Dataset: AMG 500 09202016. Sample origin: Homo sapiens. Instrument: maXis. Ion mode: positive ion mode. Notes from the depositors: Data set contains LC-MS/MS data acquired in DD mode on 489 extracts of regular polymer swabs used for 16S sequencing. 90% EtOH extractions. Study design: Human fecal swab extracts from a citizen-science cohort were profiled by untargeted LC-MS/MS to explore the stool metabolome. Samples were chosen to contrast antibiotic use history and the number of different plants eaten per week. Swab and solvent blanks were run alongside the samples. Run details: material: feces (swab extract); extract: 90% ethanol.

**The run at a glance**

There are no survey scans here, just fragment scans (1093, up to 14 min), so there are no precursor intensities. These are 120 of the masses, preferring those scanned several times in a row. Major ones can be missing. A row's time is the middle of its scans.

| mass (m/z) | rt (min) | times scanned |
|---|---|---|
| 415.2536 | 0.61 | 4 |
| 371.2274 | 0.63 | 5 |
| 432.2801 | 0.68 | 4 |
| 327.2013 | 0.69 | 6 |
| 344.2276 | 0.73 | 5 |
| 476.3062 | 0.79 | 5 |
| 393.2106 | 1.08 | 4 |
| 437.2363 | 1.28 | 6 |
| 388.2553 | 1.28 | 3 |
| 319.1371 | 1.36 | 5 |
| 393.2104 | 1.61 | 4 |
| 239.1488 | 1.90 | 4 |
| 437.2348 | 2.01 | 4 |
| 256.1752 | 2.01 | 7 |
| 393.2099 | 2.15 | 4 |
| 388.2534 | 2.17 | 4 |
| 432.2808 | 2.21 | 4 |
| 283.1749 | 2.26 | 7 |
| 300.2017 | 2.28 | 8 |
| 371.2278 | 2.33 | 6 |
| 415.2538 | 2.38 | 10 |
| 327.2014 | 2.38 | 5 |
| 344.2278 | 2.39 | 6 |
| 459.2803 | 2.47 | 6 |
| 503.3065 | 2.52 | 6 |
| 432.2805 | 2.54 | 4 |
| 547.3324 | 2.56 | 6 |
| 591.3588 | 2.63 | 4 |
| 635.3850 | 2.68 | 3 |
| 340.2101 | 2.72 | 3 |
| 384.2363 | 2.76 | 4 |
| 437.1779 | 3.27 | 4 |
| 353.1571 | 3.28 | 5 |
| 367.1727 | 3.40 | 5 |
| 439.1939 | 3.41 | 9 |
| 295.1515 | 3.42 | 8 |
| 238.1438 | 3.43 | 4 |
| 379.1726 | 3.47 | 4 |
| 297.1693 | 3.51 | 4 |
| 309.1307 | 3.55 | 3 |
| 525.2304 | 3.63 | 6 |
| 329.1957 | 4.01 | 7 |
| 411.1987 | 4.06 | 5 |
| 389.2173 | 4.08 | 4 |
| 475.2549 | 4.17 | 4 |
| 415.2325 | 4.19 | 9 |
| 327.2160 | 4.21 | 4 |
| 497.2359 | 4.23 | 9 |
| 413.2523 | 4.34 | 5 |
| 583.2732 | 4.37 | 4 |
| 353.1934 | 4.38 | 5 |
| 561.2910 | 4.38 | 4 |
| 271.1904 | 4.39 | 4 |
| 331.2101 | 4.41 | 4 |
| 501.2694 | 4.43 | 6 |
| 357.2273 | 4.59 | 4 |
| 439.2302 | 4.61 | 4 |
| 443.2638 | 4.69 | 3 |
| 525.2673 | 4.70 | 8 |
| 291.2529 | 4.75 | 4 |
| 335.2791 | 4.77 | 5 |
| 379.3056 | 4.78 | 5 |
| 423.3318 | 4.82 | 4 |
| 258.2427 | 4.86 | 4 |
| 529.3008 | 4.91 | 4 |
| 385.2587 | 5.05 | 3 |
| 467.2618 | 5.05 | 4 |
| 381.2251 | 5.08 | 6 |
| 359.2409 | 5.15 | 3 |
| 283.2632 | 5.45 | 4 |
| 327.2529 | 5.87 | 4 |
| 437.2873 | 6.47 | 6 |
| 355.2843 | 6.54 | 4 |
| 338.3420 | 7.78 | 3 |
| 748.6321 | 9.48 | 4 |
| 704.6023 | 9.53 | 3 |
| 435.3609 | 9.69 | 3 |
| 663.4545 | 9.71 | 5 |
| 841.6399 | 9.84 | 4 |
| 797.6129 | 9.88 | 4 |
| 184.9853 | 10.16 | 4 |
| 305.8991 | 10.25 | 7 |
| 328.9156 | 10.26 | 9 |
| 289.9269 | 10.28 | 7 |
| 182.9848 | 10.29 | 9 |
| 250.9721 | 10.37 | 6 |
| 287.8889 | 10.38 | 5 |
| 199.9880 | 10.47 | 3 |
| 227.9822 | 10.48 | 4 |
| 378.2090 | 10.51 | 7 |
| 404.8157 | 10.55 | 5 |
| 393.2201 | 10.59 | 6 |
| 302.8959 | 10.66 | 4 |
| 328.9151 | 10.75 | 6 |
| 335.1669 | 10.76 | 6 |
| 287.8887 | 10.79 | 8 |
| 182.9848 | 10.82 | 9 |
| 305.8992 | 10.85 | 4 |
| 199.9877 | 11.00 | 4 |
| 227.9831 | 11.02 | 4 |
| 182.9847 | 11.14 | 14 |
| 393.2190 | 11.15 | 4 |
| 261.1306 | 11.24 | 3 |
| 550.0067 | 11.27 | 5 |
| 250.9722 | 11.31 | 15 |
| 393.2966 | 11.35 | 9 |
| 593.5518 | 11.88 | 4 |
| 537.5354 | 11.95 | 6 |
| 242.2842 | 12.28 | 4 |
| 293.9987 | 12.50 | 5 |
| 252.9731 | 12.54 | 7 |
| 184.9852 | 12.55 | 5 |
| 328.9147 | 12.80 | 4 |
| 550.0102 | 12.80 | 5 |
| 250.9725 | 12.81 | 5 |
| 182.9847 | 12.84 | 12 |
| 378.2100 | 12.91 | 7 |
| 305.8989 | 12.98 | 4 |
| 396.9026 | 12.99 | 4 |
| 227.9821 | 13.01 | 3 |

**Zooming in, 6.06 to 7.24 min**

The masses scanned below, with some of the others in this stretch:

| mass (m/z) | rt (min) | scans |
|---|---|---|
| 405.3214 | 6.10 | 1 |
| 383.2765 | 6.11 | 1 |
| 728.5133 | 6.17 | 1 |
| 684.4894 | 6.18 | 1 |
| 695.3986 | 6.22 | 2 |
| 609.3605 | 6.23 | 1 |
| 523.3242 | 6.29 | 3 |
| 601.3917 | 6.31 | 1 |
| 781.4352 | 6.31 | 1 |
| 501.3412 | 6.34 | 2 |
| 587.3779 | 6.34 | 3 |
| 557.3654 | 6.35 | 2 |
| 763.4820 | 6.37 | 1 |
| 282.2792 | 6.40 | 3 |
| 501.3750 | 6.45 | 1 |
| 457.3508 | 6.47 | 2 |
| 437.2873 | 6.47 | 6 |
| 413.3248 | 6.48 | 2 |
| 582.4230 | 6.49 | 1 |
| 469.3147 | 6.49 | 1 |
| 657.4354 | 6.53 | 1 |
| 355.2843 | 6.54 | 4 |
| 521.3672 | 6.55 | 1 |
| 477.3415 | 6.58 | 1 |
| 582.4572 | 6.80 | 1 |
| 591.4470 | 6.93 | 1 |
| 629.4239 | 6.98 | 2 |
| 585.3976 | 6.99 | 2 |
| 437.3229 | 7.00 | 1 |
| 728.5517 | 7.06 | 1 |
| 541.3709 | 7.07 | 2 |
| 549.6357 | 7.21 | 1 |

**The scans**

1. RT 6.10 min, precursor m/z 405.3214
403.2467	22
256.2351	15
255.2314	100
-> Tentatively 2-[2-[2-(2-hydroxyethoxy)ethoxy]ethoxy]ethyl tetradecanoate, CCCCCCCCCCCCCC(=O)OCCOCCOCCOCCO or a related isomer (C22H44O6, [M+H]+). Likely class: Fatty Acyls.

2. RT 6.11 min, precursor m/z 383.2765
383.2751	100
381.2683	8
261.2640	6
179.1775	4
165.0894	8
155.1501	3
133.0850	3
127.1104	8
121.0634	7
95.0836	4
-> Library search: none. No confident formula.

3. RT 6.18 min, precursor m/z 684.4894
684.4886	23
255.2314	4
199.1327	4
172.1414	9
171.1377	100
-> Peaks explained: 199.1327 C11H19O3+, 171.1377 C10H19O2+. C34H70NO12+; most likely C34H66O12 as [M+NH4]+. No structure assigned.
Structure candidates for C34H66O12 [M+NH4]+, most likely first:
- CCCCCCCC(=O)OCCOCCOCCOCCOCCOCCOCCOCCOCCOC(=O)CCCCCCC, p=46%
- CCCCC(CC)C(=O)OCCOCCOCCOCCOCCOCCOCCOCCOCCOC(=O)C(CC)CCCC, p=9%
- CCCCCCCC(=O)OCCOCCOCCOCCOCCOCCOCCOCCOCCOC(=O)C(CC)CCCC, p=4%
- other, p=41%

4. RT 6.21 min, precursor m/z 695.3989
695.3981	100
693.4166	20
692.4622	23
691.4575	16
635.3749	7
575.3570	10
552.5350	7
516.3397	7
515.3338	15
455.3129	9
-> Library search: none. No confident formula. Neutral losses: C2H4O2 to 635.3749, C6H12O6 to 515.3338.

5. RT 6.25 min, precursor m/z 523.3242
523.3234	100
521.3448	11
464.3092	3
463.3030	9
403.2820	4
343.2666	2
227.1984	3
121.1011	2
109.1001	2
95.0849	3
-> Ion formula probably C29H47O8+. This scan alone may not settle the call.

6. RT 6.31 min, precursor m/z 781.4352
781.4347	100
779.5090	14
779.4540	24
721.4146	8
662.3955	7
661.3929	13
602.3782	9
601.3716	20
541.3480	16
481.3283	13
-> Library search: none. No confident formula. Neutral losses: C2H4O2 to 721.4146, C6H12O6 to 601.3716.

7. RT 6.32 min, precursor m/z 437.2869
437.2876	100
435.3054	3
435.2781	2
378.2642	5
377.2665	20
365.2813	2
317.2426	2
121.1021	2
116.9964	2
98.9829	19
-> Ion formula probably C23H42NaO6+. This scan alone may not settle the call.

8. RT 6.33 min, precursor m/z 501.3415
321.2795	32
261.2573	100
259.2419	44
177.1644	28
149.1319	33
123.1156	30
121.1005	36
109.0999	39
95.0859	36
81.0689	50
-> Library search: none. Ranked ion formulas (unconfirmed): C27H49O8+ 0.54. If right, neutral C27H48O8, [M+H]+. Assuming C27H49O8+: fragments: 261.2573 C19H33+, 81.0689 C6H9+. Neutral losses: C6H12O6 to 321.2795.

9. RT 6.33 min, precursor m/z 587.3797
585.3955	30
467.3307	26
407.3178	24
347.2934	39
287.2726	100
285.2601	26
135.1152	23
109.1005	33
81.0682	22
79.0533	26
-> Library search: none. No confident formula. Neutral losses: C6H12O6 to 407.3178. By mass alone: 109.1005 C8H13+.

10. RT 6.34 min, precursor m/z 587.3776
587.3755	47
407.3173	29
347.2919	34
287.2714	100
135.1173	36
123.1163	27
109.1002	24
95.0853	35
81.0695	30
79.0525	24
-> Fragment formulas: 287.2714 C21H35+, 135.1173 C10H15+. Ion formula probably C31H55O10+.

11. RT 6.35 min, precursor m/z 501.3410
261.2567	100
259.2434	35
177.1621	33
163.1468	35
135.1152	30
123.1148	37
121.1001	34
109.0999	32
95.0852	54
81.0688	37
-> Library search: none. No confident formula. By mass alone: 95.0852 C7H11+.

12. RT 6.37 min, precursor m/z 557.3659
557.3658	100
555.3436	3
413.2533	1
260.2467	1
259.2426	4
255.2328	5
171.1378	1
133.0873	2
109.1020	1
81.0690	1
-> Tentatively CCCCCCCCCCCCCCCC(=O)OCCOCCOCCOCCOCCOCC(=O)O or a related isomer (C28H54O9, [M+Na]+). This scan alone may not settle the call.

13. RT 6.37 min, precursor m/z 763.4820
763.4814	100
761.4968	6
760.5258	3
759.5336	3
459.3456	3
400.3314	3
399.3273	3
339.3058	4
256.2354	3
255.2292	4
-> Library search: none. No confident formula.

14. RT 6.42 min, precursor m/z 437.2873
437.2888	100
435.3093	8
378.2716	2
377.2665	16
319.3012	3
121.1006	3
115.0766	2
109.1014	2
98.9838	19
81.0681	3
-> Peaks explained: 319.3012 C22H39O+, 121.1006 C9H13+, 109.1014 C8H13+. Ion formula probably C23H42NaO6+.

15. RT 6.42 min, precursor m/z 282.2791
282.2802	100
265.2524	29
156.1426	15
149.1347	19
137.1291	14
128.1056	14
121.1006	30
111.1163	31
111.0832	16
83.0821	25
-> Fragment formulas: 265.2524 C18H33O+, 121.1006 C9H13+, 111.1163 C8H15+. Likely the lipid FA 18:1 amide (C18H35NO, [M+H]+).

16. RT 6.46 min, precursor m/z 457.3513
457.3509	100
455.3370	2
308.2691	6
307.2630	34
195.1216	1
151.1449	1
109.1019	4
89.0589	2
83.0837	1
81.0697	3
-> Ion formula probably C24H50NaO6+. This ion alone may not settle the call.

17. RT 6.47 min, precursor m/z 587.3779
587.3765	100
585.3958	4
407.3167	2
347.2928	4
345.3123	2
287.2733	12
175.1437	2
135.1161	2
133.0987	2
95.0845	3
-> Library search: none. No confident formula. Neutral losses: C6H12O6 to 407.3167. By mass alone: 135.1161 C10H15+.

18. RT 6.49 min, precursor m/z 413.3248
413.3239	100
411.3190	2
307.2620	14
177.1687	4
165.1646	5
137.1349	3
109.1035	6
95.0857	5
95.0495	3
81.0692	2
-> Fragment formulas: 307.2620 C20H35O2+, 95.0857 C7H11+. Ion formula probably C24H45O5+.
Structure candidates, most likely first:
- CCCCCC=CCC=CCCCCCCCC(=O)OCCOCCOCCO as [M+H]+, p=38%
- CCCCCCCCCCCCCCCCC1(OC)C=CC(CC(=O)OC)OO1 as [M+H]+, p=3%
- Sorbitan stearate, CCCCCCCCCCCCCCCCCC(=O)OCC(O)C1OCC(O)C1O as [M+H-H2O]+, p=3%
- other, p=56%

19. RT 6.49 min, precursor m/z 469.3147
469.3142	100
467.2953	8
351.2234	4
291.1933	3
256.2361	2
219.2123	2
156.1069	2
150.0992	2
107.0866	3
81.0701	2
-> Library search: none. No confident formula. By mass alone: 81.0701 C6H9+.

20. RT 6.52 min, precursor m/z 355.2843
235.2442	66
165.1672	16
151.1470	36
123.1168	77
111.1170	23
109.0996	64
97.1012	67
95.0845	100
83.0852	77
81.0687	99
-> Peaks explained: 123.1168 C9H15+, 95.0845 C7H11+, 83.0852 C6H11+, 81.0687 C6H9+. C21H39O4+; most likely C21H38O4 as [M+H]+. No structure assigned.

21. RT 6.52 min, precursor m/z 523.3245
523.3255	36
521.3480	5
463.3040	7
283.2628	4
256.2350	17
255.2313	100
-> Ion formula probably C29H47O8+. This scan alone may not settle the call.

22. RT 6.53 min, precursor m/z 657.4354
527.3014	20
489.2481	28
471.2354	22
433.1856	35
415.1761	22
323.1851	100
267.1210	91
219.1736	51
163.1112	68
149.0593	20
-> Peaks explained: 489.2481 C27H37O8+, 433.1856 C23H29O8+, 323.1851 C18H27O5+, 267.1210 C14H19O5+, 219.1736 C15H23O+, 163.1112 C11H15O+. Tentatively CC(C)(C)c1cc(CCC(=O)OCC(CO)(CO)COC(=O)CCc2cc(C(C)(C)C)c(O)c(C(C)(C)C)c2)cc(C(C)(C)C)c1O (C39H60O8, [M+H]+). Likely class: Benzene and substituted derivatives.
Structure candidates for C39H60O8 [M+H]+, most likely first:
- CC(C)(C)c1cc(CCC(=O)OCC(CO)(CO)COC(=O)CCc2cc(C(C)(C)C)c(O)c(C(C)(C)C)c2)cc(C(C)(C)C)c1O, p=62%
- CC(C)(C)c1cc(CCC(=O)OCC(C)(COC(=O)CCc2cc(C(C)(C)C)c(O)c(C(C)(C)C)c2)C(O)O)cc(C(C)(C)C)c1O, p=7%
- other, p=31%

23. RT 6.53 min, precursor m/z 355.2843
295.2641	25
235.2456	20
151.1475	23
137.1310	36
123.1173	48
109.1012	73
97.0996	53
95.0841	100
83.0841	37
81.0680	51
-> The ion is C21H39O4+. This scan alone may not settle the call.

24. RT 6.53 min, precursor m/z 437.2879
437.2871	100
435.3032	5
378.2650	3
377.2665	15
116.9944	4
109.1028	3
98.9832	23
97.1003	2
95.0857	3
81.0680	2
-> Peaks explained: 97.1003 C7H13+, 95.0857 C7H11+. C23H42NaO6+; most likely C23H42O6 as [M+Na]+. No structure assigned.
Structure candidates for C23H42O6 [M+Na]+, most likely first:
- CCCCCCCCCCCCCCC(OC(C)=O)C(COC(C)=O)OC(C)=O (in silico), p=7%
- methyl 9,10-diacetyloxyoctadecanoate, CCCCCCCCC(OC(C)=O)C(CCCCCCCC(=O)OC)OC(C)=O, p=5%
- CCCCCCCCCCCCCC(CC(COC(C)=O)OC(C)=O)OC(C)=O (in silico), p=3%
- other, p=85%

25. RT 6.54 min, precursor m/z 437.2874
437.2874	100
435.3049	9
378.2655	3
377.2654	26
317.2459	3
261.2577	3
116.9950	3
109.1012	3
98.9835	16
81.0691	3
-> Ion formula probably C23H42NaO6+. This scan alone may not settle the call.

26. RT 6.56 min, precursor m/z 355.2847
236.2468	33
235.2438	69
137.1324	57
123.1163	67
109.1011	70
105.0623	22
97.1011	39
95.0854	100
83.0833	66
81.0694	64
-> The ion is C21H39O4+.

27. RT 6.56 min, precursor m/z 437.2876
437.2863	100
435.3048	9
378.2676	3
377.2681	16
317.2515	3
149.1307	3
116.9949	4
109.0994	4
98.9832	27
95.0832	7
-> Ion formula probably C23H42NaO6+. This scan alone may not settle the call.

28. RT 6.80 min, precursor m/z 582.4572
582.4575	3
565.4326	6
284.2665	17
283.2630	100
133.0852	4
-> Fragment formulas: 565.4326 C30H61O9+, 283.2630 C18H35O2+. Likely CCCCCCCCCCCCCCCC(=O)OCCOCCOCCOCCOCCOCCOCCO or a close isomer (C30H60O9, [M+NH4]+). Likely class: Fatty Acyls.

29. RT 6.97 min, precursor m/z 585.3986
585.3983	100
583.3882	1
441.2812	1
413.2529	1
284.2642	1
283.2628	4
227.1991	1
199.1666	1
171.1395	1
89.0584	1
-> Assigned ions: 441.2812 C22H42NaO7+, 413.2529 C20H38NaO7+, 283.2628 C18H35O2+. C30H58NaO9+; most likely C30H58O9 as [M+Na]+. No structure assigned.
Structure candidates for C30H58O9 [M+Na]+, most likely first:
- CCCCCCCCCC(=O)OCCOCCOCCOCCOCCOCCOC(=O)CCCCCCC, p=38%
- CCCCCCCCCC(=O)OCCOCCOCCOCCOCCOCCOC(=O)C(CC)CCCC, p=18%
- CCCCCCCCCC(=O)OCC(CO)(COCC(CO)(CO)CO)COC(=O)CCCCCCCCC, p=6%
- other, p=38%

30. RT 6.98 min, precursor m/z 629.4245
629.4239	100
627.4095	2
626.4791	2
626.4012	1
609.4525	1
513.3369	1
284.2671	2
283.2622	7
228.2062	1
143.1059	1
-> Fragments: 513.3369 C26H50NaO8+, 283.2622 C18H35O2+, 143.1059 C8H15O2+. Tentatively CCCCCCCCCCCC(=O)OCCOCCOCCOCCOCCOCCOCCOC(=O)CCCCC or a related isomer (C32H62O10, [M+Na]+).

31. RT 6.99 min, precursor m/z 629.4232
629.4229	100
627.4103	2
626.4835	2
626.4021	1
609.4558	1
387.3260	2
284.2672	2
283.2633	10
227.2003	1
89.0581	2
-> Peaks explained: 283.2633 C18H35O2+, 227.2003 C14H27O2+. Tentatively CCCCCCCCCCCC(=O)OCCOCCOCCOCCOCCOCCOCCOC(=O)CCCCC or a related isomer (C32H62O10, [M+Na]+).

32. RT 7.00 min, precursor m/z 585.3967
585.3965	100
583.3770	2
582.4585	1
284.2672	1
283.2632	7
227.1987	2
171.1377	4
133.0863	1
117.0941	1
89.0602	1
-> Assigned product ions: 283.2632 C18H35O2+, 171.1377 C10H19O2+. Ion formula probably C30H58NaO9+.
Structure candidates for C30H58O9 [M+Na]+, most likely first:
- CCCCCCCCCC(=O)OCCOCCOCCOCCOCCOCCOC(=O)CCCCCCC, p=34%
- other, p=66%

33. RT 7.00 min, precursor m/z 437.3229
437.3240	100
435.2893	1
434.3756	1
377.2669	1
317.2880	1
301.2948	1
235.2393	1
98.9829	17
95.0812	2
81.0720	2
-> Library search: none. No confident formula.

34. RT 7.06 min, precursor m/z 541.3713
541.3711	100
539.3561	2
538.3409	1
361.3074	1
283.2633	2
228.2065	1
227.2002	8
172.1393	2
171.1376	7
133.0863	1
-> Tentatively CCCCCCCCCCCCCCCCCC(=O)OCCOCCOCCOCCOCC(=O)O or a related isomer (C28H54O8, [M+Na]+). This scan alone may not settle the call.

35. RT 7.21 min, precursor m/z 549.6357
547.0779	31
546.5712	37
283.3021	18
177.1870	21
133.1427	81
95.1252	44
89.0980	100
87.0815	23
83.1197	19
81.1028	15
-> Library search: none. No confident formula.

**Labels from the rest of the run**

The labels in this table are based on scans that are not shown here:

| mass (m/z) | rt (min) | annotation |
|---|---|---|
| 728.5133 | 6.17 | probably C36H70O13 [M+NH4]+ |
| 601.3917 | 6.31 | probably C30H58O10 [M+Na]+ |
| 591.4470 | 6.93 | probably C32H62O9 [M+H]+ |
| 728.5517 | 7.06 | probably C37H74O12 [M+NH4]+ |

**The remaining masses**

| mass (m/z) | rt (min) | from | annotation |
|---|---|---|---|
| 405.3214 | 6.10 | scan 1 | tentatively 2-[2-[2-(2-hydroxyethoxy)ethoxy]ethoxy]ethyl tetradecanoate or an isomer, C22H44O6 [M+H]+, usually a lab contaminant |
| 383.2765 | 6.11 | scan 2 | unlabelled |
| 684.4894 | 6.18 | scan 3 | probably C34H66O12 [M+NH4]+ |
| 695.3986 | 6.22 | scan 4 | unlabelled |
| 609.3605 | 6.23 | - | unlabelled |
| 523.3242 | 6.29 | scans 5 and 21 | tentatively C29H47O8+ |
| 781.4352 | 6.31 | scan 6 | unlabelled |
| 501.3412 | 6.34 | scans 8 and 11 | unlabelled |
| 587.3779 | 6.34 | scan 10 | tentatively C31H55O10+ |
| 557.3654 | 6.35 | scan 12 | tentatively CCCCCCCCCCCCCCCC(=O)OCCOCCOCCOCCOCCOCC(=O)O or an isomer, C28H54O9 [M+Na]+, usually a lab contaminant |
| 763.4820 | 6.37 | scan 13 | unlabelled |
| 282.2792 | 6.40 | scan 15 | likely FA 18:1 amide, C18H35NO [M+H]+, usually a lab contaminant |
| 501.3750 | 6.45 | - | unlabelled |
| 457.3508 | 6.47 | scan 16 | tentatively C24H50NaO6+ |
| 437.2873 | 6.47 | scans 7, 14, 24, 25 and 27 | probably C23H42O6 [M+Na]+ |
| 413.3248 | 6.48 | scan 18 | tentatively C24H45O5+ |
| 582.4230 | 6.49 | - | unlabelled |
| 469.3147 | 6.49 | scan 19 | unlabelled |
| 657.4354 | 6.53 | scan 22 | tentatively CC(C)(C)c1cc(CCC(=O)OCC(CO)(CO)COC(=O)CCc2cc(C(C)(C)C)c(O)c(C(C)(C)C)c2)cc(C(C)(C)C)c1O, C39H60O8 [M+H]+, usually a lab contaminant |
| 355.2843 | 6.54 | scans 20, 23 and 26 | probably C21H38O4 [M+H]+ |
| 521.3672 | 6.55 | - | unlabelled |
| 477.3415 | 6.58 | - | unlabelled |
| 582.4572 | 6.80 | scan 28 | likely CCCCCCCCCCCCCCCC(=O)OCCOCCOCCOCCOCCOCCOCCO or an isomer, C30H60O9 [M+NH4]+, usually a lab contaminant |
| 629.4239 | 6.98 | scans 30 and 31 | tentatively CCCCCCCCCCCC(=O)OCCOCCOCCOCCOCCOCCOCCOC(=O)CCCCC or an isomer, C32H62O10 [M+Na]+, usually a lab contaminant |
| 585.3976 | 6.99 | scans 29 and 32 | probably C30H58O9 [M+Na]+ |
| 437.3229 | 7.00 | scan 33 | unlabelled |
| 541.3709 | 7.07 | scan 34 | tentatively CCCCCCCCCCCCCCCCCC(=O)OCCOCCOCCOCCOCC(=O)O or an isomer, C28H54O8 [M+Na]+, usually a lab contaminant |
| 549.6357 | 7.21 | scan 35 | unlabelled |